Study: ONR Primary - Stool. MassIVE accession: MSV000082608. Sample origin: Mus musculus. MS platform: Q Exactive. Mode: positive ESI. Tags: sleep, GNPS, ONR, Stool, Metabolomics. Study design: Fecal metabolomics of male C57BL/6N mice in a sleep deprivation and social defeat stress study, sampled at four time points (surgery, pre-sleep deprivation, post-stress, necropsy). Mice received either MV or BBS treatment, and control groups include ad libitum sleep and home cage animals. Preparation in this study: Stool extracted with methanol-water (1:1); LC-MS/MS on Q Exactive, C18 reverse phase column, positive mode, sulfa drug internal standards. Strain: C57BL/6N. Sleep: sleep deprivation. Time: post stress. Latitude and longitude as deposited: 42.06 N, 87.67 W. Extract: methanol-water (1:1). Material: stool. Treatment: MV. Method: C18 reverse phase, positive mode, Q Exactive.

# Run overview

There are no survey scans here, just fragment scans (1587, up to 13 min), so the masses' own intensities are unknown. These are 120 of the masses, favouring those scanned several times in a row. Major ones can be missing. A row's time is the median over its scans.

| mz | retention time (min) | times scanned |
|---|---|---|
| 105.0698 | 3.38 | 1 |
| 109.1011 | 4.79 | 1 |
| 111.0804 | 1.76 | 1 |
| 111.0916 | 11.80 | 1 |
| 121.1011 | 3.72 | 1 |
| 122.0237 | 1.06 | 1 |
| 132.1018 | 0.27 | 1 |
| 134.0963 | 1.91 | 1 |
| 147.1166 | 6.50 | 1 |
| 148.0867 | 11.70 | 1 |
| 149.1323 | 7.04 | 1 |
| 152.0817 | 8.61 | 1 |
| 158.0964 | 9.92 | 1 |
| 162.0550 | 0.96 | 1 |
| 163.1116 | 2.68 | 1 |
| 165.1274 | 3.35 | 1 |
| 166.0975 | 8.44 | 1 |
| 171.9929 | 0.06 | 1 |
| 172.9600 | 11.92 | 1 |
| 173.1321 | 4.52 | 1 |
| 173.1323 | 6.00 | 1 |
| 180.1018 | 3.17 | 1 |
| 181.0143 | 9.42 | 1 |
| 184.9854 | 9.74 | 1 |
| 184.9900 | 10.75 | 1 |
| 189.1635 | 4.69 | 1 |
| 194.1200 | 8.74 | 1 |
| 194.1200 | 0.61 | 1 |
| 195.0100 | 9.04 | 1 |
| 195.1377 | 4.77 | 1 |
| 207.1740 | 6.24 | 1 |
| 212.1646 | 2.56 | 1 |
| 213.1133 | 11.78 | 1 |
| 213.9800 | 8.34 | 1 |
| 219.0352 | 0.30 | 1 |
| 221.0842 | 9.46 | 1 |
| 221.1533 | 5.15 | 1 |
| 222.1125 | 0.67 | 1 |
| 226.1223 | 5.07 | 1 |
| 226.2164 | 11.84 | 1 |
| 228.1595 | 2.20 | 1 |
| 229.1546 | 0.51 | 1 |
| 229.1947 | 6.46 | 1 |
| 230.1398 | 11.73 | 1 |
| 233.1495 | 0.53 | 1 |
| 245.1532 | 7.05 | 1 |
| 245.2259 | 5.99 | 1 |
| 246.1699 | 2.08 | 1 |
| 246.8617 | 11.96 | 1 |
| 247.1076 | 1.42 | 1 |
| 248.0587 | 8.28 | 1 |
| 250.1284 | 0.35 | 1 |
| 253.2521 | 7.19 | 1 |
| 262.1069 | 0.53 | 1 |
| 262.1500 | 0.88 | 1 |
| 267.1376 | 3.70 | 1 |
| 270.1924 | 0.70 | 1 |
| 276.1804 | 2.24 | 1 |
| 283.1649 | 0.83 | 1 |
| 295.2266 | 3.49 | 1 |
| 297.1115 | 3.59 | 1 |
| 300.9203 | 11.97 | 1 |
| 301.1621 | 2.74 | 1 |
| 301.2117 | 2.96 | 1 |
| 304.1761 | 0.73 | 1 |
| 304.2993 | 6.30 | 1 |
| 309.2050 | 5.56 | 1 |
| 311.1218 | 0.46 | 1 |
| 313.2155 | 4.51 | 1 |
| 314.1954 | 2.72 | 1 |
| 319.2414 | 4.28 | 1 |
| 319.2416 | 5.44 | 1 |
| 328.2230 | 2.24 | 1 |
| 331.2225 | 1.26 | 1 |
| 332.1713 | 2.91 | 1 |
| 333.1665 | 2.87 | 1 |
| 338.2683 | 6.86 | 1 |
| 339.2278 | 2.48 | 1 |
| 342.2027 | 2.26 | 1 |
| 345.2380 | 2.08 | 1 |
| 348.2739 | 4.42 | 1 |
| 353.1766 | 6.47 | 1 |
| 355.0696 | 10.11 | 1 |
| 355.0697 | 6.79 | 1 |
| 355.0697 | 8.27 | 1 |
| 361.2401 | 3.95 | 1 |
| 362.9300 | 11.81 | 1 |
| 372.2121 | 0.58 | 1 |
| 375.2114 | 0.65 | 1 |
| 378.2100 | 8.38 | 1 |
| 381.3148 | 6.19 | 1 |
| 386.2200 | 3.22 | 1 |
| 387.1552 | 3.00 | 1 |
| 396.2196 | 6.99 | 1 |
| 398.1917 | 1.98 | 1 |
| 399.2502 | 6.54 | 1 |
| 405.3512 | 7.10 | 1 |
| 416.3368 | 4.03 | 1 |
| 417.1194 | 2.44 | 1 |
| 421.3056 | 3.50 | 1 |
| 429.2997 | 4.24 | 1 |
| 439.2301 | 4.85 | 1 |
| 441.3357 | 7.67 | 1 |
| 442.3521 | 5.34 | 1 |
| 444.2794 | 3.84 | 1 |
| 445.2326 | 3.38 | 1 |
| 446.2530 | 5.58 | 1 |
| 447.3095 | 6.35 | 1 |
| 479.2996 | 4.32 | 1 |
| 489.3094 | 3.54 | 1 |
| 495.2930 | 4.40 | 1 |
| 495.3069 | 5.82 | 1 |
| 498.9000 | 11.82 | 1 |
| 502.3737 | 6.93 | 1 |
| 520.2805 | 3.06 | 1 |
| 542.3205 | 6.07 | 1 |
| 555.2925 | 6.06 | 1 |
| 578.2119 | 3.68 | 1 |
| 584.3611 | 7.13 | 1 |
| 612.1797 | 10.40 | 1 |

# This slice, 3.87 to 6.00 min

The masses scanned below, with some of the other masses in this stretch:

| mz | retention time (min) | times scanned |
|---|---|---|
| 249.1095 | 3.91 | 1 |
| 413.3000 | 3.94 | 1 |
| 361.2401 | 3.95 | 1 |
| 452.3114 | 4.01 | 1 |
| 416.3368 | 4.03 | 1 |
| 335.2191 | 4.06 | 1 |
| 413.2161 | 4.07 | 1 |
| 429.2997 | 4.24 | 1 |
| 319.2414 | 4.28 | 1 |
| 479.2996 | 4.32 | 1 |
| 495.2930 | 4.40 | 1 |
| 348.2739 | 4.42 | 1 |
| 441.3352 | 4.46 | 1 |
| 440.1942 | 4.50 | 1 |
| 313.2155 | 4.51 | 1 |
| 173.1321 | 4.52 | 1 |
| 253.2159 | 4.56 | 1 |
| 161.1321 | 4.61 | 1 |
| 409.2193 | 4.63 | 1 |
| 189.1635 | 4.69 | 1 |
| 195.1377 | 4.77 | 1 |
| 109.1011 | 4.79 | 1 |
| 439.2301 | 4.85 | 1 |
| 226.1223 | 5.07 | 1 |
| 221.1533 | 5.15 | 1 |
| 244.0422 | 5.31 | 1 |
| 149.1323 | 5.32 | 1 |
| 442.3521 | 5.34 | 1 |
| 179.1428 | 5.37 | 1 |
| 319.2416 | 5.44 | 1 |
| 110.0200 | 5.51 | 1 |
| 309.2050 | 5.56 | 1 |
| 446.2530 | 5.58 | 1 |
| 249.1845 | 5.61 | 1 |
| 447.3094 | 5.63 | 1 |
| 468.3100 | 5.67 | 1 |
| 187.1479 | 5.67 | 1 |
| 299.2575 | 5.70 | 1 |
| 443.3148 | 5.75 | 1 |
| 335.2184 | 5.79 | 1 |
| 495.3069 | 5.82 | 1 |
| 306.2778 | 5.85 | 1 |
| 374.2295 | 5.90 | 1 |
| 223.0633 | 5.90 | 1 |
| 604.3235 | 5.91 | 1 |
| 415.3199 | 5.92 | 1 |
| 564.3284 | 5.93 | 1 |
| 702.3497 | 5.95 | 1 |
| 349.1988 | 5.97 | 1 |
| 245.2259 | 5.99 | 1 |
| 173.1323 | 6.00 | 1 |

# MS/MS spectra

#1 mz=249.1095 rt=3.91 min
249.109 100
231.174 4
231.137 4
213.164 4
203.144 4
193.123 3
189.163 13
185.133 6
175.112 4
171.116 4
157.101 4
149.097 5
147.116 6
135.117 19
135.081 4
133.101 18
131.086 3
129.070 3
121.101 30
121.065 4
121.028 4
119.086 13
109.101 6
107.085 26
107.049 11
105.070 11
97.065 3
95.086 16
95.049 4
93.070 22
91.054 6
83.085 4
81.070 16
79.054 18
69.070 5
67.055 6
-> Likely formula C12H18O4 ([M+Na]+, ion C12H18NaO4+). Confidence 0.91.
Peak formulas, by exact mass: 249.109 C12H18NaO4+ (precursor) | 175.112 C12H15O+ | 157.101 C12H13+ | 149.097 C10H13O+ (loss of C2H5NaO3) | 147.116 C11H15+ (loss of CH3NaO4) | 135.117 C10H15+ (loss of C2H3NaO4) | 135.081 C9H11O+ (loss of C3H7NaO3) | 133.101 C10H13+ (loss of C2H5NaO4) | 131.086 C10H11+ | 129.070 C10H9+ | 121.101 C9H13+ (loss of C3H5NaO4) | 121.065 C8H9O+ (loss of C4H9NaO3) | 121.028 C7H5O2+ | 119.086 C9H11+ (loss of C3H7NaO4) | 109.101 C8H13+ (loss of C4H5NaO4) | 107.085 C8H11+ (loss of C4H7NaO4) | 107.049 C7H7O+ (loss of C5H11NaO3) | 105.070 C8H9+ (loss of C4H9NaO4) | 97.065 C6H9O+ (loss of C6H9NaO3) | 95.086 C7H11+ (loss of C5H7NaO4) | 95.049 C6H7O+ (loss of C6H11NaO3) | 93.070 C7H9+ (loss of C5H9NaO4) | 91.054 C7H7+ (loss of C5H11NaO4) | 83.085 C6H11+ (loss of C6H7NaO4) | 81.070 C6H9+ (loss of C6H9NaO4) | 79.054 C6H7+ (loss of C6H11NaO4) | 69.070 C5H9+ (loss of C7H9NaO4) | 67.055 C5H7+ (loss of C7H11NaO4)

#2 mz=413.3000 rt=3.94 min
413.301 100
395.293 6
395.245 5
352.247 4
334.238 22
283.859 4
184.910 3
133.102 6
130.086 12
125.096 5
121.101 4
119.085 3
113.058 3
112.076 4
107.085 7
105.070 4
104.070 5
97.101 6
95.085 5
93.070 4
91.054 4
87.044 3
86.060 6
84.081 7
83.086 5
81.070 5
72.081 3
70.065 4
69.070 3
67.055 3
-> Tentative composition C22H41N2O5+. Confidence 0.80.
Peak formulas, by exact mass: 413.301 C22H41N2O5+ (precursor) | 352.247 C20H34NO4+ (loss of C2H7NO) | 334.238 C20H32NO3+ | 133.102 C10H13+ | 130.086 C6H12NO2+ | 125.096 C8H13O+ | 121.101 C9H13+ | 119.085 C9H11+ | 112.076 C6H10NO+ | 107.085 C8H11+ | 105.070 C8H9+ | 104.070 C4H10NO2+ | 97.101 C7H13+ | 95.085 C7H11+ | 93.070 C7H9+ | 91.054 C7H7+ | 87.044 C4H7O2+ | 86.060 C4H8NO+ | 84.081 C5H10N+ | 83.086 C6H11+ | 81.070 C6H9+ | 72.081 C4H10N+ | 70.065 C4H8N+ | 69.070 C5H9+ | 67.055 C5H7+

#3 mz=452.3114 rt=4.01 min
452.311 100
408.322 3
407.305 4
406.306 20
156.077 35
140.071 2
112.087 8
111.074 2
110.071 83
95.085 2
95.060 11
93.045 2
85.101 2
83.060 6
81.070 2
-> Level 3: related to FA 18:2 amide of histidine, with +H2O2 (+34.0055 Da). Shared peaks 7, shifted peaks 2. Likely C24H41N3O5, observed as [M+H]+. Probably two hydroxyls across a double bond; the site is not known. Treat the relationship as a lead only.
Peak formulas, by exact mass: 452.311 C24H42N3O5+ (precursor) | 406.306 C23H40N3O3+ (loss of CH2O2) | 156.077 C6H10N3O2+ | 112.087 C5H10N3+ | 110.071 C5H8N3+ | 95.085 C7H11+ | 95.060 C5H7N2+ | 93.045 C5H5N2+ | 83.060 C4H7N2+ | 81.070 C6H9+

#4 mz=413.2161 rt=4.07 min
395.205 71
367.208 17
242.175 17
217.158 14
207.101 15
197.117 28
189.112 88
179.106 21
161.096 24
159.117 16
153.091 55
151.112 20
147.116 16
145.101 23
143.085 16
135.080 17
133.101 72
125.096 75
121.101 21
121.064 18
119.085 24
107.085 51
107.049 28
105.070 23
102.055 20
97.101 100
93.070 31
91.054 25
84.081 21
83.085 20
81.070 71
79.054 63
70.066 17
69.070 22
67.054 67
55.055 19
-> Level 4: C21H32O8 | [M+H]+.
Peak formulas, by exact mass: 395.205 C21H31O7+ (loss of H2O) | 217.158 C15H21O+ (loss of C6H12O7) | 207.101 C12H15O3+ | 197.117 C11H17O3+ | 189.112 C9H17O4+ | 179.106 C11H15O2+ | 161.096 C11H13O+ | 159.117 C12H15+ | 153.091 C9H13O2+ | 151.112 C10H15O+ | 147.116 C11H15+ | 145.101 C11H13+ | 143.085 C11H11+ | 135.080 C9H11O+ | 133.101 C10H13+ | 125.096 C8H13O+ | 121.101 C9H13+ | 121.064 C8H9O+ | 119.085 C9H11+ | 107.085 C8H11+ | 107.049 C7H7O+ | 105.070 C8H9+ | 97.101 C7H13+ | 93.070 C7H9+ | 91.054 C7H7+ | 83.085 C6H11+ | 81.070 C6H9+ | 79.054 C6H7+ | 69.070 C5H9+ | 67.054 C5H7+ | 55.055 C4H7+

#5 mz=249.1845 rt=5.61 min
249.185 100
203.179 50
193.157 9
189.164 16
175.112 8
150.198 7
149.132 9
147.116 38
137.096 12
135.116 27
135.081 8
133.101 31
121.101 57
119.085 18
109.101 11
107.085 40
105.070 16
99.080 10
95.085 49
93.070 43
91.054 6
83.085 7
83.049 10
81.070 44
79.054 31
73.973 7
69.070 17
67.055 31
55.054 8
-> The ion is C16H25O2+. Confidence 1.00.
Peak formulas, by exact mass: 249.185 C16H25O2+ (precursor) | 203.179 C15H23+ (loss of CH2O2) | 189.164 C14H21+ (loss of C2H4O2) | 175.112 C12H15O+ (loss of C4H10O) | 149.132 C11H17+ (loss of C5H8O2) | 147.116 C11H15+ (loss of C5H10O2) | 137.096 C9H13O+ (loss of C7H12O) | 135.116 C10H15+ (loss of C6H10O2) | 135.081 C9H11O+ (loss of C7H14O) | 133.101 C10H13+ (loss of C6H12O2) | 121.101 C9H13+ (loss of C7H12O2) | 119.085 C9H11+ (loss of C7H14O2) | 109.101 C8H13+ (loss of C8H12O2) | 107.085 C8H11+ (loss of C8H14O2) | 105.070 C8H9+ (loss of C8H16O2) | 99.080 C6H11O+ (loss of C10H14O) | 95.085 C7H11+ (loss of C9H14O2) | 93.070 C7H9+ (loss of C9H16O2) | 91.054 C7H7+ (loss of C9H18O2) | 83.085 C6H11+ (loss of C10H14O2) | 83.049 C5H7O+ (loss of C11H18O) | 81.070 C6H9+ (loss of C10H16O2) | 79.054 C6H7+ (loss of C10H18O2) | 69.070 C5H9+ (loss of C11H16O2) | 67.055 C5H7+ (loss of C11H18O2) | 55.054 C4H7+ (loss of C12H18O2)

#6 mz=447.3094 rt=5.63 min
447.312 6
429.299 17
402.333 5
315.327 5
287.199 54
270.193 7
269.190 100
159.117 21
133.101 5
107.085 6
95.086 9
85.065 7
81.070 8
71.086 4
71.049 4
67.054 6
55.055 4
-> The ion is C27H43O5+. Confidence 1.00. Class: Steroids and steroid derivatives.
Peak formulas, by exact mass: 447.312 C27H43O5+ (precursor) | 429.299 C27H41O4+ (loss of H2O) | 287.199 C19H27O2+ (loss of C8H16O3) | 269.190 C19H25O+ (loss of C8H18O4) | 159.117 C12H15+ | 133.101 C10H13+ | 107.085 C8H11+ | 95.086 C7H11+ | 85.065 C5H9O+ | 81.070 C6H9+ | 71.049 C4H7O+ | 67.054 C5H7+ | 55.055 C4H7+

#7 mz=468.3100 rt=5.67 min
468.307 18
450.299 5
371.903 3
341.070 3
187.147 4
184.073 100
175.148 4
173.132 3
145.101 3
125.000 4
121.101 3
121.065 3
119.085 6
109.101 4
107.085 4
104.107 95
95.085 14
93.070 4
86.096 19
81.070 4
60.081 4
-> Lipid LPC 14:0 (C22H47NO7P, [M]+), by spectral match. Branching and the place of the chain on the backbone are not determined.
Peak formulas, by exact mass: 468.307 C22H47NO7P+ (precursor) | 450.299 C22H45NO6P+ (loss of H2O) | 184.073 C5H15NO4P+ | 125.000 C2H6O4P+ | 104.107 C5H14NO+ | 86.096 C5H12N+ | 60.081 C3H10N+

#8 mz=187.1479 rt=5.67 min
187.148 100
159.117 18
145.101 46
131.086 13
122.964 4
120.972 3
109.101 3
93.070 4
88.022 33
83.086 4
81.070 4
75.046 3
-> The ion is C14H19+. Confidence 1.00.
Peak formulas, by exact mass: 187.148 C14H19+ (precursor) | 159.117 C12H15+ (loss of C2H4) | 145.101 C11H13+ (loss of C3H6) | 131.086 C10H11+ (loss of C4H8) | 109.101 C8H13+ (loss of C6H6) | 93.070 C7H9+ (loss of C7H10) | 83.086 C6H11+ (loss of C8H8) | 81.070 C6H9+ (loss of C8H10)

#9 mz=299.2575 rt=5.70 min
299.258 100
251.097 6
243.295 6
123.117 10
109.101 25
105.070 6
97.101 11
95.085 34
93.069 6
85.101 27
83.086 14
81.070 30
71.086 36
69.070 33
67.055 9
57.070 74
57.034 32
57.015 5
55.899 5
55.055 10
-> The ion is C18H35O3+. Confidence 1.00. Class: Glycerolipids.
Peak formulas, by exact mass: 299.258 C18H35O3+ (precursor) | 123.117 C9H15+ (loss of C9H20O3) | 109.101 C8H13+ (loss of C10H22O3) | 105.070 C8H9+ | 97.101 C7H13+ | 95.085 C7H11+ | 93.069 C7H9+ | 85.101 C6H13+ | 83.086 C6H11+ | 81.070 C6H9+ | 71.086 C5H11+ | 69.070 C5H9+ | 67.055 C5H7+ | 57.070 C4H9+ | 57.034 C3H5O+ | 55.055 C4H7+

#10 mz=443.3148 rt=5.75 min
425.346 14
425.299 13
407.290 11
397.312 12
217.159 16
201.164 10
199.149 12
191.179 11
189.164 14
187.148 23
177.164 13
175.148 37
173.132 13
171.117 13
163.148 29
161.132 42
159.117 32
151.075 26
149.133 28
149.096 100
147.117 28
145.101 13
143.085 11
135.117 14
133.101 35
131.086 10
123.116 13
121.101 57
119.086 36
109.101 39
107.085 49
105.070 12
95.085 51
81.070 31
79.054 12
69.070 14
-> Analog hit: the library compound | CC1(C(=O)O)CCC2(C)CCC3(C)C(=C2C1)CC(=O)C1C2(C)CCC(=O)C(C)(C)C2CCC13C | [M+H]+ | delta -26.0157 | -C2H2. 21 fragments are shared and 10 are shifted. Likely C28H42O4, observed as [M+H]+. The link is tentative.
Peak formulas, by exact mass: 217.159 C15H21O+ | 199.149 C15H19+ | 189.164 C14H21+ | 187.148 C14H19+ | 177.164 C13H21+ | 175.148 C13H19+ | 173.132 C13H17+ | 171.117 C13H15+ | 163.148 C12H19+ | 161.132 C12H17+ | 159.117 C12H15+ | 149.133 C11H17+ | 149.096 C10H13O+ | 147.117 C11H15+ | 145.101 C11H13+ | 135.117 C10H15+ | 133.101 C10H13+ | 131.086 C10H11+ | 123.116 C9H15+ | 121.101 C9H13+ | 119.086 C9H11+ | 109.101 C8H13+ | 107.085 C8H11+ | 105.070 C8H9+ | 95.085 C7H11+ | 81.070 C6H9+ | 79.054 C6H7+ | 69.070 C5H9+

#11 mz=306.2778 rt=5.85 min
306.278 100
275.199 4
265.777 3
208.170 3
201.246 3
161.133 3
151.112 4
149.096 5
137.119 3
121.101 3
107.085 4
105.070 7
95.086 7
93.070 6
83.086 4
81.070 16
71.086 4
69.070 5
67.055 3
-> The ion is C20H36NO+. Confidence 0.92.
Peak formulas, by exact mass: 306.278 C20H36NO+ (precursor) | 151.112 C10H15O+ (loss of C10H21N) | 149.096 C10H13O+ (loss of C10H23N) | 121.101 C9H13+ (loss of C11H23NO) | 107.085 C8H11+ (loss of C12H25NO) | 105.070 C8H9+ | 95.086 C7H11+ | 93.070 C7H9+ | 83.086 C6H11+ | 81.070 C6H9+ | 71.086 C5H11+ | 69.070 C5H9+ | 67.055 C5H7+

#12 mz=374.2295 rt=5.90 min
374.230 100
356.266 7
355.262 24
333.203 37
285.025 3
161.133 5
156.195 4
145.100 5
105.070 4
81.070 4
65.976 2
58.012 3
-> Tentative composition C20H33NNaO4+. A better scan would help confirm this. Confidence 0.77.
Peak formulas, by exact mass: 374.230 C20H33NNaO4+ (precursor) | 333.203 C18H30NaO4+ (loss of C2H3N) | 161.133 C12H17+ | 145.100 C11H13+ | 105.070 C8H9+ | 81.070 C6H9+

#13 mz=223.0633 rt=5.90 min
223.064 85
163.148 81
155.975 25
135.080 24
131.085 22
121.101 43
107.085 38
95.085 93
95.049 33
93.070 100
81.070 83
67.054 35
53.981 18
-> Reads as inorganic or metal-containing ion. A better scan would help confirm this. Confidence 0.78.

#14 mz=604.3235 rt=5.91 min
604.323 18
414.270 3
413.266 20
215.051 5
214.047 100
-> Tentative composition C34H47NNaO7+. Confidence 0.64.
Structure candidates for C34H47NO7 [M+Na]+, most likely first: CC(CCC(=O)O)C1CCC2C3C(O)CC4CC(OC(=O)CC5C(=O)Nc6ccccc65)CCC4(C)C3CC(O)C12C (in silico) (23%) | none of these (77%)
Peak formulas, by exact mass: 604.323 C34H47NNaO7+ (precursor) | 413.266 C24H38NaO4+ (loss of C10H9NO3) | 214.047 C10H9NNaO3+

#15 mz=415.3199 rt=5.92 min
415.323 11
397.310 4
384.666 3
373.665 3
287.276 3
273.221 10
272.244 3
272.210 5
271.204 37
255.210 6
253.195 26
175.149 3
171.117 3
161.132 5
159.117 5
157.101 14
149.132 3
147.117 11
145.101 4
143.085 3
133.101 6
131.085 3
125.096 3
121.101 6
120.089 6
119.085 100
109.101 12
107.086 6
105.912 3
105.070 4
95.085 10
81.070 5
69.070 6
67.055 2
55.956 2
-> [M+H]+ of C27H42O3; best candidate, uncertain: diosgenin, CC1CCC2(OC1)OC1CC3C4CC=C5CC(O)CCC5(C)C4CCC3(C)C1C2C. Confidence 0.61. Class: Prenol lipids.
Structure candidates for C27H42O3 [M+H]+, most likely first: diosgenin, CC1CCC2(OC1)OC1CC3C4CC=C5CC(O)CCC5(C)C4CCC3(C)C1C2C (61%) | CC1CCC2(OC1)OC1CC3C4CC(O)C5CC=CCC5(C)C4CCC3(C)C1C2C (9%) | CC1CCC2(OC1)OC1CC3C4CC=C5CC(O)CCC5(C)C4CCC3C1(C)C2C (6%) | CC1CCC2(OC1)OC1C(O)C3C4CCC5CC=CCC5(C)C4CCC3(C)C1C2C (4%) | none of these (20%)
Peak formulas, by exact mass: 415.323 C27H43O3+ (precursor) | 273.221 C19H29O+ (loss of C8H14O2) | 255.210 C19H27+ (loss of C8H16O3) | 253.195 C19H25+ (loss of C8H18O3) | 161.132 C12H17+ | 159.117 C12H15+ | 157.101 C12H13+ | 147.117 C11H15+ | 133.101 C10H13+ | 121.101 C9H13+ | 119.085 C9H11+ | 109.101 C8H13+ | 107.086 C8H11+ | 105.070 C8H9+ | 95.085 C7H11+ | 81.070 C6H9+ | 69.070 C5H9+

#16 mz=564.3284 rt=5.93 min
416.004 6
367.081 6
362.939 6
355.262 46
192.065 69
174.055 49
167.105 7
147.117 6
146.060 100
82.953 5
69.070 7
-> Likely formula C34H45NO6 ([M+H]+, ion C34H46NO6+). Confidence 0.93. Class: Steroids and steroid derivatives.
Structure candidates for C34H45NO6 [M+H]+, most likely first: CC(CCC(=O)O)C1CCC2C3C(=O)CC4CC(OC(=O)CC5C(=O)Nc6ccccc65)CCC4(C)C3CCC12C (in silico) (14%) | CC(CCC(=O)O)C1CCC2C3CCC4CC(OC(=O)CC5C(=O)Nc6ccccc65)CCC4(C)C3CC(=O)C12C (in silico) (5%) | none of these (81%)
Peak formulas, by exact mass: 355.262 C24H35O2+ | 192.065 C10H10NO3+ | 174.055 C10H8NO2+ | 147.117 C11H15+ | 146.060 C9H8NO+ | 69.070 C5H9+

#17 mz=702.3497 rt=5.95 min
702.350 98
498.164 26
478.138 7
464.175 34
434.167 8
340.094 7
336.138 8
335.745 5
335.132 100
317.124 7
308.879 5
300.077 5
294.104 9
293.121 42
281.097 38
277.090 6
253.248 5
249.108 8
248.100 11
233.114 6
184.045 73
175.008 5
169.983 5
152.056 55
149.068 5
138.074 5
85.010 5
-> Likely formula C33H53N5O8S ([M+Na]+, ion C33H53N5NaO8S+). Confidence 0.74.
Peak formulas, by exact mass: 702.350 C33H53N5NaO8S+ (precursor) | 249.108 C9H17N2O6+ | 248.100 C10H15N3NaO3+ | 169.983 C4N3O5+ | 149.068 C6H10N2NaO+ | 85.010 C4H5S+

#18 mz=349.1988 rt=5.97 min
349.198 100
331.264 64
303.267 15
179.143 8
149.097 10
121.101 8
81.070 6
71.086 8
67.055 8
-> Fragments with one fitting formula: 149.097 C10H13O+, 121.101 C9H13+, 81.070 C6H9+, 71.086 C5H11+, 67.055 C5H7+.

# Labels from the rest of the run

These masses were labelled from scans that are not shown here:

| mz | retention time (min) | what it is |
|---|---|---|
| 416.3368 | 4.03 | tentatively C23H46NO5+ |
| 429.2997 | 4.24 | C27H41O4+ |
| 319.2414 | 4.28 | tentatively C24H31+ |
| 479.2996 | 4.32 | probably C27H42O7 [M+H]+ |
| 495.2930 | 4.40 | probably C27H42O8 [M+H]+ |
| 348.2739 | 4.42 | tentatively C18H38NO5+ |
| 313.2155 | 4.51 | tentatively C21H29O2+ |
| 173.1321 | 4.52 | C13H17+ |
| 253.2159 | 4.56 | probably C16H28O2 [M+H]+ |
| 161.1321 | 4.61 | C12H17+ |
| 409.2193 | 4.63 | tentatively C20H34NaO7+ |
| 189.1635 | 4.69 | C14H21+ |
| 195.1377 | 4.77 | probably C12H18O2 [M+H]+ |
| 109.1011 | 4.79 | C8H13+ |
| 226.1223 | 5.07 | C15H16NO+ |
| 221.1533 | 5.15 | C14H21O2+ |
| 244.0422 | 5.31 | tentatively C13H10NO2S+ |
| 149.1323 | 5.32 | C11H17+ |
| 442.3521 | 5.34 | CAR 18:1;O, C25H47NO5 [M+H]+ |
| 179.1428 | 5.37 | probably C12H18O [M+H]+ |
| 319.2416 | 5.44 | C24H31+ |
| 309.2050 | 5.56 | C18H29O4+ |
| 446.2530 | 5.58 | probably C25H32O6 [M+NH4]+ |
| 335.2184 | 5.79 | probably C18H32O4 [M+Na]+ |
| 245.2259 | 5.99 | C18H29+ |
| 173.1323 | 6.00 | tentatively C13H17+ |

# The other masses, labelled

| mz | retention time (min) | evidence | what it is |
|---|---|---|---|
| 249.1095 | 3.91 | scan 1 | probably C12H18O4 [M+Na]+ |
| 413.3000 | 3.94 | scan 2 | tentatively C22H41N2O5+ |
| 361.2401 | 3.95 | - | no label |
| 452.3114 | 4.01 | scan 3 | probably C24H41N3O5 [M+H]+ |
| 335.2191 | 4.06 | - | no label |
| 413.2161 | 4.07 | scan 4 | probably C21H32O8 [M+H]+ |
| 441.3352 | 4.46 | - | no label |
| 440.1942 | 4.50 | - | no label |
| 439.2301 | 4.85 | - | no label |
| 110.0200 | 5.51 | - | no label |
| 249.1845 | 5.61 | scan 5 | C16H25O2+ |
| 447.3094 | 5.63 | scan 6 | C27H43O5+ |
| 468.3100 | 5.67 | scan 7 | putatively LPC 14:0, C22H47NO7P [M]+ |
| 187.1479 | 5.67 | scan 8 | C14H19+ |
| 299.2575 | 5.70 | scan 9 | C18H35O3+ |
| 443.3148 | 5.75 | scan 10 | probably C28H42O4 [M+H]+ |
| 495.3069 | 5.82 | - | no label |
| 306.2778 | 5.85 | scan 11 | C20H36NO+ |
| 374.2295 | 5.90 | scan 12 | tentatively C20H33NNaO4+ |
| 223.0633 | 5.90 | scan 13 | probably an inorganic or metal-containing ion |
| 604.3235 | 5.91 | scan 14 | tentatively C34H47NNaO7+ |
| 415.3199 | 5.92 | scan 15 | tentatively diosgenin, C27H42O3 [M+H]+ |
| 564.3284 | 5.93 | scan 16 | probably C34H45NO6 [M+H]+ |
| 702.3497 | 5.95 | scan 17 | probably C33H53N5O8S [M+Na]+ |
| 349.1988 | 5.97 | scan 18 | no label |